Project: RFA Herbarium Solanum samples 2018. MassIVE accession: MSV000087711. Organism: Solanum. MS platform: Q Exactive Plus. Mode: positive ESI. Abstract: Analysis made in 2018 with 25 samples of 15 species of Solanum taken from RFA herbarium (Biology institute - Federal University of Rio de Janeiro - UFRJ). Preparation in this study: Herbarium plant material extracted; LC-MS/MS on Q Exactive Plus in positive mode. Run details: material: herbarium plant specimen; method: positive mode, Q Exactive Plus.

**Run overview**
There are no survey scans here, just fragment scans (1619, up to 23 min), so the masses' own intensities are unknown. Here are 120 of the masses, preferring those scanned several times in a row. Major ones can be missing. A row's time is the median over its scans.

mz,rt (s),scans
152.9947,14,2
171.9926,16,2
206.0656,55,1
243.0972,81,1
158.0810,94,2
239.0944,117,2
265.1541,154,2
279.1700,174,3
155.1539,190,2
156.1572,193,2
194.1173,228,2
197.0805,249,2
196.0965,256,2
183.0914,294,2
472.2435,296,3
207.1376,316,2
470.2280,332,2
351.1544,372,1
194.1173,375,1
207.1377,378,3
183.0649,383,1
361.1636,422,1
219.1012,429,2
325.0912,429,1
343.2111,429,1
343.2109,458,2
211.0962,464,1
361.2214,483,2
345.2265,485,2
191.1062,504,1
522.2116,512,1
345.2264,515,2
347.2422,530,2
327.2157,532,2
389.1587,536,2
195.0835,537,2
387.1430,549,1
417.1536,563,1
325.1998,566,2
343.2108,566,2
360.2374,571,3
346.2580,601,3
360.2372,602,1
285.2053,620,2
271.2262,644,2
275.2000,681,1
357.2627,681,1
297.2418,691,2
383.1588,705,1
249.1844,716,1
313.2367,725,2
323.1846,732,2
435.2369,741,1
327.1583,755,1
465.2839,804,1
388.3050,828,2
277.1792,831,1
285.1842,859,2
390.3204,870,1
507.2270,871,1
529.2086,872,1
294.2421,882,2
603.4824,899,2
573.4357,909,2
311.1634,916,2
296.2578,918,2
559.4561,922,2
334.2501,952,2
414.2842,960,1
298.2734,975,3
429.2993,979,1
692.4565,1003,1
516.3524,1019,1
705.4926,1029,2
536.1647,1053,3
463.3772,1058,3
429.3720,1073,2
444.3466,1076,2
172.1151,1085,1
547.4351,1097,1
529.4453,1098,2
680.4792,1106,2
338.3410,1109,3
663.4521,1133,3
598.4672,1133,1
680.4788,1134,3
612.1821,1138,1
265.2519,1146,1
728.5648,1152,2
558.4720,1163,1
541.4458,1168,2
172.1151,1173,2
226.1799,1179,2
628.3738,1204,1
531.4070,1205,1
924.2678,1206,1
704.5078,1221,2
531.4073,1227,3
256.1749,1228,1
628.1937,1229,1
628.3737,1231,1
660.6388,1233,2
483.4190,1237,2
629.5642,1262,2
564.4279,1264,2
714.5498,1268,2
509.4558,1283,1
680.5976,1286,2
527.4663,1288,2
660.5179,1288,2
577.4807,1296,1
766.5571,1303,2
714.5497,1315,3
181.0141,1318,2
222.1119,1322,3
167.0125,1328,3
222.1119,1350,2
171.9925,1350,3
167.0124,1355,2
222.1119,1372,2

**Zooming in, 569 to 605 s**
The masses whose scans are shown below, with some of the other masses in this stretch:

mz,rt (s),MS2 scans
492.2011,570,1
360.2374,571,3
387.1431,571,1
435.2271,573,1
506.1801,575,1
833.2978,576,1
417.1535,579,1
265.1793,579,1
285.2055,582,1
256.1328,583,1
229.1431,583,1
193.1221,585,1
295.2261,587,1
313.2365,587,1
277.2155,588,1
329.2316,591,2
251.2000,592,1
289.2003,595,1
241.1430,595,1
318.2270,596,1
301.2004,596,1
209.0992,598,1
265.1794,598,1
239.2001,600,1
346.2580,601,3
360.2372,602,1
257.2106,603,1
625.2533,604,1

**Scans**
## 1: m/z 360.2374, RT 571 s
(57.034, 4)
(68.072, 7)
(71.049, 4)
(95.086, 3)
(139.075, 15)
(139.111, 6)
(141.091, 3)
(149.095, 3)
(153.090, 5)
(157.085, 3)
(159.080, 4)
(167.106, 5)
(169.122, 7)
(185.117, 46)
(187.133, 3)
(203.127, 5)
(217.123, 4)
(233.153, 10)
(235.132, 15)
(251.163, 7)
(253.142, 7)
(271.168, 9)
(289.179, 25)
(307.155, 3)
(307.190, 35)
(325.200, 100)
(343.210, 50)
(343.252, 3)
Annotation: The ion is C18H34NO6+. (p = 1.00).
Peak assignments:
  m/z 139.075 C8H11O2+
  m/z 139.111 C9H15O+
  m/z 153.090 C9H13O2+
  m/z 159.080 C11H11O+
  m/z 167.106 C10H15O2+
  m/z 169.122 C10H17O2+
  m/z 185.117 C10H17O3+
  m/z 203.127 C10H19O4+
  m/z 233.153 C15H21O2+
  m/z 289.179 C18H25O3+
  m/z 307.190 C18H27O4+ (2 H2O + NH3 lost)
  m/z 325.200 C18H29O5+ (H2O + NH3 lost)
  m/z 343.210 C18H31O6+ (NH3 lost)

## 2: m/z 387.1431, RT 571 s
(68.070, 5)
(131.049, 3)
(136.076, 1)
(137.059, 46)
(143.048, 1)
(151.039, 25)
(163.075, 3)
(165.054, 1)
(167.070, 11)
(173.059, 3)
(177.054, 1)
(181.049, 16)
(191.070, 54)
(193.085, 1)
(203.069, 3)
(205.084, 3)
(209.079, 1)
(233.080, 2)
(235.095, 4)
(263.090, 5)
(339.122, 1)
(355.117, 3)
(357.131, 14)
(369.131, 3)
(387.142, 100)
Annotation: The ion is C21H23O7+. (p = 1.00).
Peak assignments:
  m/z 131.049 C9H7O+
  m/z 137.059 C8H9O2+
  m/z 151.039 C8H7O3+
  m/z 163.075 C10H11O2+
  m/z 167.070 C9H11O3+
  m/z 173.059 C11H9O2+
  m/z 181.049 C9H9O4+
  m/z 191.070 C11H11O3+
  m/z 203.069 C12H11O3+
  m/z 235.095 C13H15O4+
  m/z 263.090 C14H15O5+
  m/z 355.117 C20H19O6+ (CH4O lost)
  m/z 387.142 C21H23O7+ precursor

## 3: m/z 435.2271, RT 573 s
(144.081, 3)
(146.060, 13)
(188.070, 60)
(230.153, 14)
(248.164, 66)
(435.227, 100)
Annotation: The ion is C26H31N2O4+. (p = 0.98).
Peak assignments:
  m/z 144.081 C10H10N+
  m/z 146.060 C9H8NO+
  m/z 188.070 C11H10NO2+
  m/z 230.153 C15H20NO+
  m/z 248.164 C15H22NO2+
  m/z 435.227 C26H31N2O4+ precursor

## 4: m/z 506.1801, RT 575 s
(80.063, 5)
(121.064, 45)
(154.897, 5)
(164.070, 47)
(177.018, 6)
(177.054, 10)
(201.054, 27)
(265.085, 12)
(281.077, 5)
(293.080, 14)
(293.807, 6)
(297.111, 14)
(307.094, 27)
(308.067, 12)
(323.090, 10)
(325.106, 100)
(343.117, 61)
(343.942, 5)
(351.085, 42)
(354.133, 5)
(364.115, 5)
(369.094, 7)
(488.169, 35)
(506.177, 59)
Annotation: Mass differences fit H2O to 488.169. Small ions: 121.064 C8H9O+. No formula scored well. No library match.

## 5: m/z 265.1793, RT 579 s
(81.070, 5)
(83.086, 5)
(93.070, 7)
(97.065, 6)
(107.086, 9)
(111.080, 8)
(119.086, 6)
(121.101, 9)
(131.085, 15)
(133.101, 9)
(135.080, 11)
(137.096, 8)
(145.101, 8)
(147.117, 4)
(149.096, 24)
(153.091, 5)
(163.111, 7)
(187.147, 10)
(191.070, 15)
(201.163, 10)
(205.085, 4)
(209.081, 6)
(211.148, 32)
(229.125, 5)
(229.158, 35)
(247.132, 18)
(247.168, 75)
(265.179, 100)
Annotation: The ion is C16H25O3+. (p = 1.00).
Peak assignments:
  m/z 81.070 C6H9+
  m/z 83.086 C6H11+
  m/z 93.070 C7H9+
  m/z 97.065 C6H9O+
  m/z 107.086 C8H11+
  m/z 111.080 C7H11O+
  m/z 119.086 C9H11+
  m/z 121.101 C9H13+
  m/z 131.085 C10H11+
  m/z 133.101 C10H13+
  m/z 135.080 C9H11O+
  m/z 137.096 C9H13O+
  m/z 145.101 C11H13+
  m/z 147.117 C11H15+
  m/z 149.096 C10H13O+
  m/z 153.091 C9H13O2+
  m/z 163.111 C11H15O+
  m/z 187.147 C14H19+ (C2H6O3 lost)
  m/z 201.163 C15H21+ (CH2O2 + H2O lost)
  m/z 211.148 C16H19+ (3 H2O lost)
  m/z 229.158 C16H21O+ (2 H2O lost)
  m/z 247.168 C16H23O2+ (H2O lost)
  m/z 265.179 C16H25O3+ precursor

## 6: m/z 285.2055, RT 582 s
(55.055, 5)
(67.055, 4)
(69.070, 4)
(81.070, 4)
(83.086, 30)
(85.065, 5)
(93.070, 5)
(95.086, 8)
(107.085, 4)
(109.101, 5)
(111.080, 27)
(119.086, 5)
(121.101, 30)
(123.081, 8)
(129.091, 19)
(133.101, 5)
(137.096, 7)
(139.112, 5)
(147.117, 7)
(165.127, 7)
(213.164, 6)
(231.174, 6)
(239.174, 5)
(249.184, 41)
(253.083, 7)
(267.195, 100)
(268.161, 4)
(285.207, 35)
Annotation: The ion is C16H29O4+. (p = 0.99).
Peak assignments:
  m/z 55.055 C4H7+
  m/z 67.055 C5H7+
  m/z 69.070 C5H9+
  m/z 81.070 C6H9+
  m/z 83.086 C6H11+
  m/z 85.065 C5H9O+
  m/z 93.070 C7H9+
  m/z 95.086 C7H11+
  m/z 107.085 C8H11+
  m/z 109.101 C8H13+
  m/z 111.080 C7H11O+
  m/z 119.086 C9H11+
  m/z 121.101 C9H13+
  m/z 123.081 C8H11O+
  m/z 129.091 C7H13O2+
  m/z 133.101 C10H13+
  m/z 137.096 C9H13O+
  m/z 139.112 C9H15O+
  m/z 147.117 C11H15+
  m/z 165.127 C11H17O+
  m/z 213.164 C16H21+
  m/z 231.174 C16H23O+ (3 H2O lost)
  m/z 249.184 C16H25O2+ (2 H2O lost)
  m/z 267.195 C16H27O3+ (H2O lost)
  m/z 285.207 C16H29O4+ precursor

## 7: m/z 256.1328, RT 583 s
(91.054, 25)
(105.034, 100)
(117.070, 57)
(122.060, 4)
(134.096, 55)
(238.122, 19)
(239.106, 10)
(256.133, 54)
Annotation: Likely formula C16H17NO2 ([M+H]+, ion C16H18NO2+). (p = 1.00).
Peak assignments:
  m/z 91.054 C7H7+
  m/z 105.034 C7H5O+
  m/z 117.070 C9H9+
  m/z 122.060 C7H8NO+
  m/z 134.096 C9H12N+
  m/z 238.122 C16H16NO+ (H2O lost)
  m/z 239.106 C16H15O2+ (NH3 lost)
  m/z 256.133 C16H18NO2+ precursor
Ranked candidates for C16H17NO2 [M+H]+:
  0.42 N-Benzoyl-L-phenylalaninol, O=C(NC(CO)Cc1ccccc1)c1ccccc1
  0.58 other

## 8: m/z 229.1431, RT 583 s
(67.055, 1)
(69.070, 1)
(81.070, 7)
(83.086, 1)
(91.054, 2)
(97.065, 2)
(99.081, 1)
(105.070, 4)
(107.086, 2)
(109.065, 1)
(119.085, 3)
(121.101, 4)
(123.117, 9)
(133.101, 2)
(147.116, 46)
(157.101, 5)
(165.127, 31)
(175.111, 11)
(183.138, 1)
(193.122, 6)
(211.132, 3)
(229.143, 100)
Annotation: Level 3: C12H20O4 | [M+H]+ | FA 12:2;O2 or isomer. Only the carbons, unsaturation and extra oxygens of the chain are known.
Peak assignments:
  m/z 67.055 C5H7+
  m/z 69.070 C5H9+
  m/z 81.070 C6H9+
  m/z 83.086 C6H11+
  m/z 91.054 C7H7+
  m/z 97.065 C6H9O+
  m/z 99.081 C6H11O+
  m/z 105.070 C8H9+
  m/z 107.086 C8H11+
  m/z 109.065 C7H9O+
  m/z 119.085 C9H11+
  m/z 121.101 C9H13+
  m/z 123.117 C9H15+
  m/z 133.101 C10H13+
  m/z 147.116 C11H15+
  m/z 157.101 C12H13+
  m/z 165.127 C11H17O+ (CH2O2 + H2O lost)
  m/z 175.111 C12H15O+ (3 H2O lost)
  m/z 183.138 C11H19O2+ (CH2O2 lost)
  m/z 193.122 C12H17O2+ (2 H2O lost)
  m/z 229.143 C12H21O4+ precursor

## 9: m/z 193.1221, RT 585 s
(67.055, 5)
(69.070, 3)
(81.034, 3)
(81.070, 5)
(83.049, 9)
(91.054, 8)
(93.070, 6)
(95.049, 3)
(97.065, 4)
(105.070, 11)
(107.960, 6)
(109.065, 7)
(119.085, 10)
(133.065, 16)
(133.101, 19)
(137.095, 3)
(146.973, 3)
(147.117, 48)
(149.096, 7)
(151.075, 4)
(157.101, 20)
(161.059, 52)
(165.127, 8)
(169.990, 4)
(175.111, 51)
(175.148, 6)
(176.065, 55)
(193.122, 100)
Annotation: Comes out with scan 8, and together they fit one molecule, C12H20O4, as [M+H]+ there and [M+H-2H2O]+ here. So this ion is probably C12H17O2+.
Peak assignments:
  m/z 67.055 C5H7+
  m/z 69.070 C5H9+
  m/z 81.034 C5H5O+
  m/z 81.070 C6H9+
  m/z 83.049 C5H7O+
  m/z 91.054 C7H7+
  m/z 93.070 C7H9+
  m/z 95.049 C6H7O+ (C6H10O lost)
  m/z 97.065 C6H9O+ (C6H8O lost)
  m/z 105.070 C8H9+ (C4H8O2 lost)
  m/z 109.065 C7H9O+ (C5H8O lost)
  m/z 119.085 C9H11+ (C3H6O2 lost)
  m/z 133.065 C9H9O+ (C3H8O lost)
  m/z 133.101 C10H13+ (C2H4O2 lost)
  m/z 137.095 C9H13O+ (C3H4O lost)
  m/z 147.117 C11H15+ (CH2O2 lost)
  m/z 149.096 C10H13O+ (C2H4O lost)
  m/z 151.075 C9H11O2+ (C3H6 lost)
  m/z 157.101 C12H13+ (2 H2O lost)
  m/z 165.127 C11H17O+ (CO lost)
  m/z 175.111 C12H15O+ (H2O lost)
  m/z 193.122 C12H17O2+ precursor
Ranked candidates for C12H18O3 [M+H-H2O]+:
  0.14 Jasmonic acid, CCC=CCC1C(=O)CCC1CC(=O)O
  0.86 other

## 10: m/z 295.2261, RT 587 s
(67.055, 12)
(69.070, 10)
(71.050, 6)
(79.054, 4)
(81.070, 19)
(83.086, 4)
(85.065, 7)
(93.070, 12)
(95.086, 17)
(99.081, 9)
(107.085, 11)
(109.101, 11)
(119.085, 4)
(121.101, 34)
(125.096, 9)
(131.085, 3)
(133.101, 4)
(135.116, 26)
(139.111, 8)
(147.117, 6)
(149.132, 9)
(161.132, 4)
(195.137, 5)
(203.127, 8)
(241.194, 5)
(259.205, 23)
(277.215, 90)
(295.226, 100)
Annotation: The ion is C18H31O3+. (p = 1.00).
Peak assignments:
  m/z 67.055 C5H7+
  m/z 69.070 C5H9+
  m/z 71.050 C4H7O+
  m/z 79.054 C6H7+
  m/z 81.070 C6H9+
  m/z 83.086 C6H11+
  m/z 85.065 C5H9O+
  m/z 93.070 C7H9+
  m/z 95.086 C7H11+
  m/z 99.081 C6H11O+
  m/z 107.085 C8H11+
  m/z 109.101 C8H13+
  m/z 119.085 C9H11+
  m/z 121.101 C9H13+
  m/z 125.096 C8H13O+
  m/z 133.101 C10H13+
  m/z 135.116 C10H15+
  m/z 139.111 C9H15O+
  m/z 147.117 C11H15+
  m/z 149.132 C11H17+
  m/z 161.132 C12H17+
  m/z 195.137 C12H19O2+
  m/z 241.194 C18H25+ (3 H2O lost)
  m/z 259.205 C18H27O+ (2 H2O lost)
  m/z 277.215 C18H29O2+ (H2O lost)
  m/z 295.226 C18H31O3+ precursor

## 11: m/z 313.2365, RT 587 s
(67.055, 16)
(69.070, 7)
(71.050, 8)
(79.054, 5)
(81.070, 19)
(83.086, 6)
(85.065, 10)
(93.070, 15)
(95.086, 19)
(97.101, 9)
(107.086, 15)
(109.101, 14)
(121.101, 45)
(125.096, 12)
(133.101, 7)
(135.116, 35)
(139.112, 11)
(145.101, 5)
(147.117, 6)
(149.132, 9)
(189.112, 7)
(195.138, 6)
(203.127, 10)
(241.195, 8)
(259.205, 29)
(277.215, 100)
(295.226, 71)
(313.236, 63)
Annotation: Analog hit: FA 18:2;O3 | [M+H-H2O]+ | delta +2.0157 | +H2. Ion formula C18H33O4+. Likely change: two more hydrogens (a reduced form). Treat the relationship as a lead only.
Peak assignments:
  m/z 67.055 C5H7+
  m/z 69.070 C5H9+
  m/z 79.054 C6H7+
  m/z 81.070 C6H9+
  m/z 83.086 C6H11+
  m/z 85.065 C5H9O+
  m/z 93.070 C7H9+
  m/z 95.086 C7H11+
  m/z 97.101 C7H13+
  m/z 107.086 C8H11+
  m/z 109.101 C8H13+
  m/z 121.101 C9H13+
  m/z 125.096 C8H13O+
  m/z 133.101 C10H13+
  m/z 135.116 C10H15+
  m/z 139.112 C9H15O+
  m/z 145.101 C11H13+
  m/z 147.117 C11H15+
  m/z 149.132 C11H17+
  m/z 195.138 C12H19O2+
  m/z 241.195 C18H25+
  m/z 259.205 C18H27O+ (3 H2O lost)
  m/z 277.215 C18H29O2+ (2 H2O lost)
  m/z 295.226 C18H31O3+ (H2O lost)
  m/z 313.236 C18H33O4+ precursor

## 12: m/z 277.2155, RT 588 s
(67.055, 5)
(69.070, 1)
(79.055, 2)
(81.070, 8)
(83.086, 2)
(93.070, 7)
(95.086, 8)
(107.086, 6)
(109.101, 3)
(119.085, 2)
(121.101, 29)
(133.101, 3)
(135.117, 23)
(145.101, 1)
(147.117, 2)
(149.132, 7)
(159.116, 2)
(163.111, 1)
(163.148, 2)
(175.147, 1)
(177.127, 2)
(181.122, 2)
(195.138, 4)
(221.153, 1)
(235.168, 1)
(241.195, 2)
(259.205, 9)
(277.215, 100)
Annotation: The ion is C18H29O2+. (p = 1.00).
Peak assignments:
  m/z 67.055 C5H7+
  m/z 69.070 C5H9+
  m/z 79.055 C6H7+
  m/z 81.070 C6H9+
  m/z 83.086 C6H11+
  m/z 93.070 C7H9+
  m/z 95.086 C7H11+
  m/z 107.086 C8H11+
  m/z 109.101 C8H13+
  m/z 119.085 C9H11+
  m/z 121.101 C9H13+
  m/z 133.101 C10H13+
  m/z 135.117 C10H15+
  m/z 147.117 C11H15+
  m/z 149.132 C11H17+
  m/z 159.116 C12H15+
  m/z 163.111 C11H15O+
  m/z 163.148 C12H19+
  m/z 175.147 C13H19+
  m/z 177.127 C12H17O+
  m/z 181.122 C11H17O2+ (C7H12 lost)
  m/z 195.138 C12H19O2+ (C6H10 lost)
  m/z 221.153 C14H21O2+ (C4H8 lost)
  m/z 241.195 C18H25+ (2 H2O lost)
  m/z 259.205 C18H27O+ (H2O lost)
  m/z 277.215 C18H29O2+ precursor

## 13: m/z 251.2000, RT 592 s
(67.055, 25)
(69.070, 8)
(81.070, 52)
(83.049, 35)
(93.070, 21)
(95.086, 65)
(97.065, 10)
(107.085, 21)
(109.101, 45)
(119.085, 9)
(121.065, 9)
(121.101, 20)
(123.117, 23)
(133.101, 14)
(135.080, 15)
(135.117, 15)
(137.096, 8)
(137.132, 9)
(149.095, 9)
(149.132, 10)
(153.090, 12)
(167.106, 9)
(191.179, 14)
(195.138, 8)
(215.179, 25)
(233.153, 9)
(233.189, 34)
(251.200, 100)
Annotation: The ion is C16H27O2+. (p = 1.00).
Peak assignments:
  m/z 67.055 C5H7+
  m/z 69.070 C5H9+
  m/z 81.070 C6H9+
  m/z 83.049 C5H7O+
  m/z 93.070 C7H9+
  m/z 95.086 C7H11+
  m/z 97.065 C6H9O+
  m/z 107.085 C8H11+
  m/z 109.101 C8H13+
  m/z 119.085 C9H11+
  m/z 121.065 C8H9O+
  m/z 121.101 C9H13+
  m/z 123.117 C9H15+
  m/z 133.101 C10H13+
  m/z 135.080 C9H11O+
  m/z 135.117 C10H15+
  m/z 137.096 C9H13O+
  m/z 137.132 C10H17+
  m/z 149.095 C10H13O+
  m/z 149.132 C11H17+
  m/z 153.090 C9H13O2+ (C7H14 lost)
  m/z 167.106 C10H15O2+ (C6H12 lost)
  m/z 191.179 C14H23+ (C2H4O2 lost)
  m/z 195.138 C12H19O2+ (C4H8 lost)
  m/z 215.179 C16H23+ (2 H2O lost)
  m/z 233.189 C16H25O+ (H2O lost)
  m/z 251.200 C16H27O2+ precursor

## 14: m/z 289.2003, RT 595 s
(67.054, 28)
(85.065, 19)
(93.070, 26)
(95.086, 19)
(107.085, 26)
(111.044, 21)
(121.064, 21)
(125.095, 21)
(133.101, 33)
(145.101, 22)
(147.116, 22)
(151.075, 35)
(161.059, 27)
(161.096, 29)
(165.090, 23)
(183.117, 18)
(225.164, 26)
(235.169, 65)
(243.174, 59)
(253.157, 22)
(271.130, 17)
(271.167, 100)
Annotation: The ion is C15H29O5+. This ion alone may not settle the call. (p = 0.97).
Peak assignments:
  m/z 67.054 C5H7+
  m/z 85.065 C5H9O+
  m/z 93.070 C7H9+
  m/z 95.086 C7H11+
  m/z 107.085 C8H11+
  m/z 111.044 C6H7O2+
  m/z 121.064 C8H9O+
  m/z 125.095 C8H13O+
  m/z 133.101 C10H13+
  m/z 145.101 C11H13+
  m/z 147.116 C11H15+
  m/z 151.075 C9H11O2+
  m/z 235.169 C15H23O2+ (3 H2O lost)

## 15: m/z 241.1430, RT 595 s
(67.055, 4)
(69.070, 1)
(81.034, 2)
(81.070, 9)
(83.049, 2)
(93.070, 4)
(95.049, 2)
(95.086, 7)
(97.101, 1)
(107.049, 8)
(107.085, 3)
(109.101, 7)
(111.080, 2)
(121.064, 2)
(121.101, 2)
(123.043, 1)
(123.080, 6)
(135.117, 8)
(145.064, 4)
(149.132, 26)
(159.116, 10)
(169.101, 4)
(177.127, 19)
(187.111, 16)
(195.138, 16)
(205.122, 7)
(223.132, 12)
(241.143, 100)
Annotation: Likely formula C13H20O4 ([M+H]+, ion C13H21O4+). (p = 0.82).
Peak assignments:
  m/z 67.055 C5H7+
  m/z 69.070 C5H9+
  m/z 81.034 C5H5O+
  m/z 81.070 C6H9+
  m/z 83.049 C5H7O+
  m/z 93.070 C7H9+
  m/z 95.049 C6H7O+
  m/z 95.086 C7H11+
  m/z 97.101 C7H13+
  m/z 107.049 C7H7O+
  m/z 107.085 C8H11+
  m/z 109.101 C8H13+
  m/z 111.080 C7H11O+
  m/z 121.064 C8H9O+
  m/z 121.101 C9H13+
  m/z 123.043 C7H7O2+
  m/z 123.080 C8H11O+
  m/z 135.117 C10H15+
  m/z 145.064 C10H9O+
  m/z 149.132 C11H17+ (C2H4O4 lost)
  m/z 159.116 C12H15+
  m/z 169.101 C13H13+
  m/z 177.127 C12H17O+ (CH2O2 + H2O lost)
  m/z 187.111 C13H15O+ (3 H2O lost)
  m/z 195.138 C12H19O2+ (CH2O2 lost)
  m/z 205.122 C13H17O2+ (2 H2O lost)
  m/z 223.132 C13H19O3+ (H2O lost)
  m/z 241.143 C13H21O4+ precursor

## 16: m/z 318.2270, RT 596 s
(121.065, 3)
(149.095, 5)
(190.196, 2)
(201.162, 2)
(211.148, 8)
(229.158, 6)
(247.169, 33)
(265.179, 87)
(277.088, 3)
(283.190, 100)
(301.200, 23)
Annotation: The ion is C16H32NO5+. (p = 0.99). Class: Fatty Acyls.
Peak assignments:
  m/z 149.095 C10H13O+
  m/z 229.158 C16H21O+
  m/z 247.169 C16H23O2+
  m/z 265.179 C16H25O3+ (2 H2O + NH3 lost)
  m/z 283.190 C16H27O4+ (H2O + NH3 lost)
  m/z 301.200 C16H29O5+ (NH3 lost)

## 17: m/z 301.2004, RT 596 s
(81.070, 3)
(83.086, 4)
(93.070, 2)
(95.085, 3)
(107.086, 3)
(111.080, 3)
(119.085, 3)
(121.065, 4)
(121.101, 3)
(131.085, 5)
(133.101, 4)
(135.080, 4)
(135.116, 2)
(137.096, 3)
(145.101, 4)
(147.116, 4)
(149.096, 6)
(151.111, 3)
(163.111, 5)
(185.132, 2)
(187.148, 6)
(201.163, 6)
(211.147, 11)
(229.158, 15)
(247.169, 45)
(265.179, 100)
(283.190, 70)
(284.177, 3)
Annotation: The ion is C16H29O5+. (p = 1.00).
Peak assignments:
  m/z 131.085 C10H11+
  m/z 135.080 C9H11O+
  m/z 147.116 C11H15+
  m/z 149.096 C10H13O+
  m/z 163.111 C11H15O+
  m/z 187.148 C14H19+
  m/z 201.163 C15H21+
  m/z 211.147 C16H19+
  m/z 229.158 C16H21O+
  m/z 247.169 C16H23O2+ (3 H2O lost)
  m/z 265.179 C16H25O3+ (2 H2O lost)
  m/z 283.190 C16H27O4+ (H2O lost)

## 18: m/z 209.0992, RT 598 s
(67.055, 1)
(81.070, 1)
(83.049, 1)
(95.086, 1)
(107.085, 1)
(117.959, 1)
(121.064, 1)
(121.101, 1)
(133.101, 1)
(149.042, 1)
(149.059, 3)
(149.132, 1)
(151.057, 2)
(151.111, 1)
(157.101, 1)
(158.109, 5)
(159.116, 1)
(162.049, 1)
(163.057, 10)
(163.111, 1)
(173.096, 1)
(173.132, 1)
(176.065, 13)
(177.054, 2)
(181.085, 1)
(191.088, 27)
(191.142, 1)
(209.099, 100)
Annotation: The ion is C12H17OS+. (p = 0.99).
Peak assignments:
  m/z 81.070 C6H9+
  m/z 149.042 C9H9S+ (C3H8O lost)
  m/z 151.057 C9H11S+ (C3H6O lost)
  m/z 158.109 C12H14+•
  m/z 163.057 C10H11S+ (C2H6O lost)
  m/z 176.065 C11H12S+•
  m/z 191.088 C12H15S+ (H2O lost)
  m/z 209.099 C12H17OS+ precursor

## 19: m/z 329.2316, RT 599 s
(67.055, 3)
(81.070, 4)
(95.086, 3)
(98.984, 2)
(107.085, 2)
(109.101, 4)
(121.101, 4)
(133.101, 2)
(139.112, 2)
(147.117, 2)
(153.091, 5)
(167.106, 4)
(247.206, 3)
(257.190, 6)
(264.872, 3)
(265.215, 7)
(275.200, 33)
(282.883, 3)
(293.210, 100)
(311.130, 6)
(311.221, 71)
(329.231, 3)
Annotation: The ion is C18H33O5+. (p = 1.00). Class: Fatty Acyls.
Peak assignments:
  m/z 153.091 C9H13O2+
  m/z 257.190 C18H25O+
  m/z 265.215 C17H29O2+ (CH2O2 + H2O lost)
  m/z 275.200 C18H27O2+ (3 H2O lost)
  m/z 293.210 C18H29O3+ (2 H2O lost)
  m/z 311.221 C18H31O4+ (H2O lost)
  m/z 329.231 C18H33O5+ precursor

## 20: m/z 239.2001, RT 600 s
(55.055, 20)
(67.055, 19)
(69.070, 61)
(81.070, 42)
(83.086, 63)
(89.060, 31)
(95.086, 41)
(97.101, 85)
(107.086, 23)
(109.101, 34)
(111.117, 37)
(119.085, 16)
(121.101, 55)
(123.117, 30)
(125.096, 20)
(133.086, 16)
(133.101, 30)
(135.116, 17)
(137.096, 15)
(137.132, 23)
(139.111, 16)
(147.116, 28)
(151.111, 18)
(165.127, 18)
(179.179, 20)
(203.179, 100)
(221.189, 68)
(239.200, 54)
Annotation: The ion is C15H27O2+. (p = 1.00).
Peak assignments:
  m/z 55.055 C4H7+
  m/z 67.055 C5H7+
  m/z 69.070 C5H9+
  m/z 81.070 C6H9+
  m/z 83.086 C6H11+
  m/z 95.086 C7H11+
  m/z 97.101 C7H13+
  m/z 107.086 C8H11+
  m/z 109.101 C8H13+
  m/z 111.117 C8H15+
  m/z 119.085 C9H11+
  m/z 121.101 C9H13+
  m/z 123.117 C9H15+
  m/z 125.096 C8H13O+
  m/z 135.116 C10H15+
  m/z 137.096 C9H13O+
  m/z 137.132 C10H17+
  m/z 139.111 C9H15O+
  m/z 151.111 C10H15O+ (C5H12O lost)
  m/z 165.127 C11H17O+ (C4H10O lost)
  m/z 179.179 C13H23+ (C2H4O2 lost)
  m/z 203.179 C15H23+ (2 H2O lost)
  m/z 221.189 C15H25O+ (H2O lost)
  m/z 239.200 C15H27O2+ precursor

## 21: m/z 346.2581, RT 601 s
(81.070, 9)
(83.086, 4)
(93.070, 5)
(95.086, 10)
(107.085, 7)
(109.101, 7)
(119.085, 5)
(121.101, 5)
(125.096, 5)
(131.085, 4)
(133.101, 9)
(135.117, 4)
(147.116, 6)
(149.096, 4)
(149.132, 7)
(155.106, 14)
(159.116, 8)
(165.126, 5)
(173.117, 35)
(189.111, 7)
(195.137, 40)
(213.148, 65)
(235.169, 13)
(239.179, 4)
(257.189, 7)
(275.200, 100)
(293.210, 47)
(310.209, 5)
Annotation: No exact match. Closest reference: FA 18:1;O3 ([M+NH4]+ 348.2744), shifted by -2.0157 (-H2). That gives C18H32O5 ([M+NH4]+). The formula is firmer than the structure.
Peak assignments:
  m/z 107.085 C8H11+
  m/z 109.101 C8H13+
  m/z 119.085 C9H11+
  m/z 121.101 C9H13+
  m/z 125.096 C8H13O+
  m/z 131.085 C10H11+
  m/z 133.101 C10H13+
  m/z 135.117 C10H15+
  m/z 147.116 C11H15+
  m/z 149.096 C10H13O+
  m/z 149.132 C11H17+
  m/z 155.106 C9H15O2+
  m/z 159.116 C12H15+
  m/z 173.117 C9H17O3+
  m/z 213.148 C12H21O3+
  m/z 257.189 C18H25O+
  m/z 275.200 C18H27O2+
  m/z 293.210 C18H29O3+ (2 H2O + NH3 lost)

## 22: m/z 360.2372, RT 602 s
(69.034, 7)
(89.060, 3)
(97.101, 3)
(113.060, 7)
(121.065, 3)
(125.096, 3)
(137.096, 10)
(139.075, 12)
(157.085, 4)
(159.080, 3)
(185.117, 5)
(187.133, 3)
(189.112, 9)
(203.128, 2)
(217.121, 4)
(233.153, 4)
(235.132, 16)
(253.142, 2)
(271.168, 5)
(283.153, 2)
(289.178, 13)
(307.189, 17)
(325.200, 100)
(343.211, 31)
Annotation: Likely formula C18H30O6 ([M+NH4]+, ion C18H34NO6+). (p = 0.99).
Peak assignments:
  m/z 69.034 C4H5O+
  m/z 113.060 C6H9O2+
  m/z 137.096 C9H13O+
  m/z 139.075 C8H11O2+
  m/z 185.117 C10H17O3+
  m/z 189.112 C9H17O4+
  m/z 233.153 C15H21O2+
  m/z 271.168 C18H23O2+
  m/z 307.189 C18H27O4+ (2 H2O + NH3 lost)
  m/z 325.200 C18H29O5+ (H2O + NH3 lost)
  m/z 343.211 C18H31O6+ (NH3 lost)

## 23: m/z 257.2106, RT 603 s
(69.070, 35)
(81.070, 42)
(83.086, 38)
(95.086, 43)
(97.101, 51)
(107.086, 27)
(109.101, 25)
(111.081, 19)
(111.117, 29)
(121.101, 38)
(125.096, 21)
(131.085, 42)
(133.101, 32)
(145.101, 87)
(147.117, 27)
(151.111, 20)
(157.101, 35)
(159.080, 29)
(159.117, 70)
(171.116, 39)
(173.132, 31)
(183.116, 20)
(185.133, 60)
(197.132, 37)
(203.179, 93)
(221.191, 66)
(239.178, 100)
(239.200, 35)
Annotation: Ion formula probably C15H29O3+. (p = 0.85).
Peak assignments:
  m/z 69.070 C5H9+
  m/z 81.070 C6H9+
  m/z 83.086 C6H11+
  m/z 95.086 C7H11+
  m/z 97.101 C7H13+
  m/z 107.086 C8H11+
  m/z 109.101 C8H13+
  m/z 111.081 C7H11O+
  m/z 111.117 C8H15+
  m/z 121.101 C9H13+
  m/z 125.096 C8H13O+
  m/z 131.085 C10H11+
  m/z 133.101 C10H13+
  m/z 159.117 C12H15+
  m/z 173.132 C13H17+
  m/z 203.179 C15H23+ (3 H2O lost)
  m/z 221.191 C15H25O+ (2 H2O lost)
  m/z 239.200 C15H27O2+ (H2O lost)

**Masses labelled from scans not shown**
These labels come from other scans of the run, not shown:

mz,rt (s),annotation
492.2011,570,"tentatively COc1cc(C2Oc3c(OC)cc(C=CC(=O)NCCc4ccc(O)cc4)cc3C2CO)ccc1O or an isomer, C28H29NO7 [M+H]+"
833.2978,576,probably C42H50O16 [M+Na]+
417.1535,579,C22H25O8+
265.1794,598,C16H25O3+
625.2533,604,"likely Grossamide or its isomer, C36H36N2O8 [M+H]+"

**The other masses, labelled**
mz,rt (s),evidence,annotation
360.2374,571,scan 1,C18H34NO6+
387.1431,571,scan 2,C21H23O7+
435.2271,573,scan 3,C26H31N2O4+
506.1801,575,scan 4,no label
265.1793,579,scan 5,C16H25O3+
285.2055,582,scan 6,C16H29O4+
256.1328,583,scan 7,probably C16H17NO2 [M+H]+
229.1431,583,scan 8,"tentatively FA 12:2;O2 or an isomer, C12H20O4 [M+H]+"
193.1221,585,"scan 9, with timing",probably [M+H-2H2O]+ of the molecule that gives 229.1431 (tentatively FA 12:2;O2 or an isomer)
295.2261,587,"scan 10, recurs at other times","C18H31O3+ (perhaps background, or a peak's tail)"
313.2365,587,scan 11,C18H33O4+
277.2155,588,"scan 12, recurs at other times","C18H29O2+ (perhaps background, or a peak's tail)"
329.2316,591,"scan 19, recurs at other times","C18H33O5+ (perhaps background, or a peak's tail)"
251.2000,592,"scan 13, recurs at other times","C16H27O2+ (perhaps background, or a peak's tail)"
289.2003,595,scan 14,probably C15H29O5+
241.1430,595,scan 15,probably C13H20O4 [M+H]+
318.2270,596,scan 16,C16H32NO5+
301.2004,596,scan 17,C16H29O5+
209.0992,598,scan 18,C12H17OS+
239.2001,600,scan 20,C15H27O2+
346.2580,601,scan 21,probably C18H32O5 [M+NH4]+
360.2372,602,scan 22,probably C18H30O6 [M+NH4]+
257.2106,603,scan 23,tentatively C15H29O3+

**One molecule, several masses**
- At 583 s, 2 masses probably come from one molecule, tentatively FA 12:2;O2 or an isomer (C12H20O4): 229.1431 [M+H]+ and 193.1221 [M+H-2H2O]+.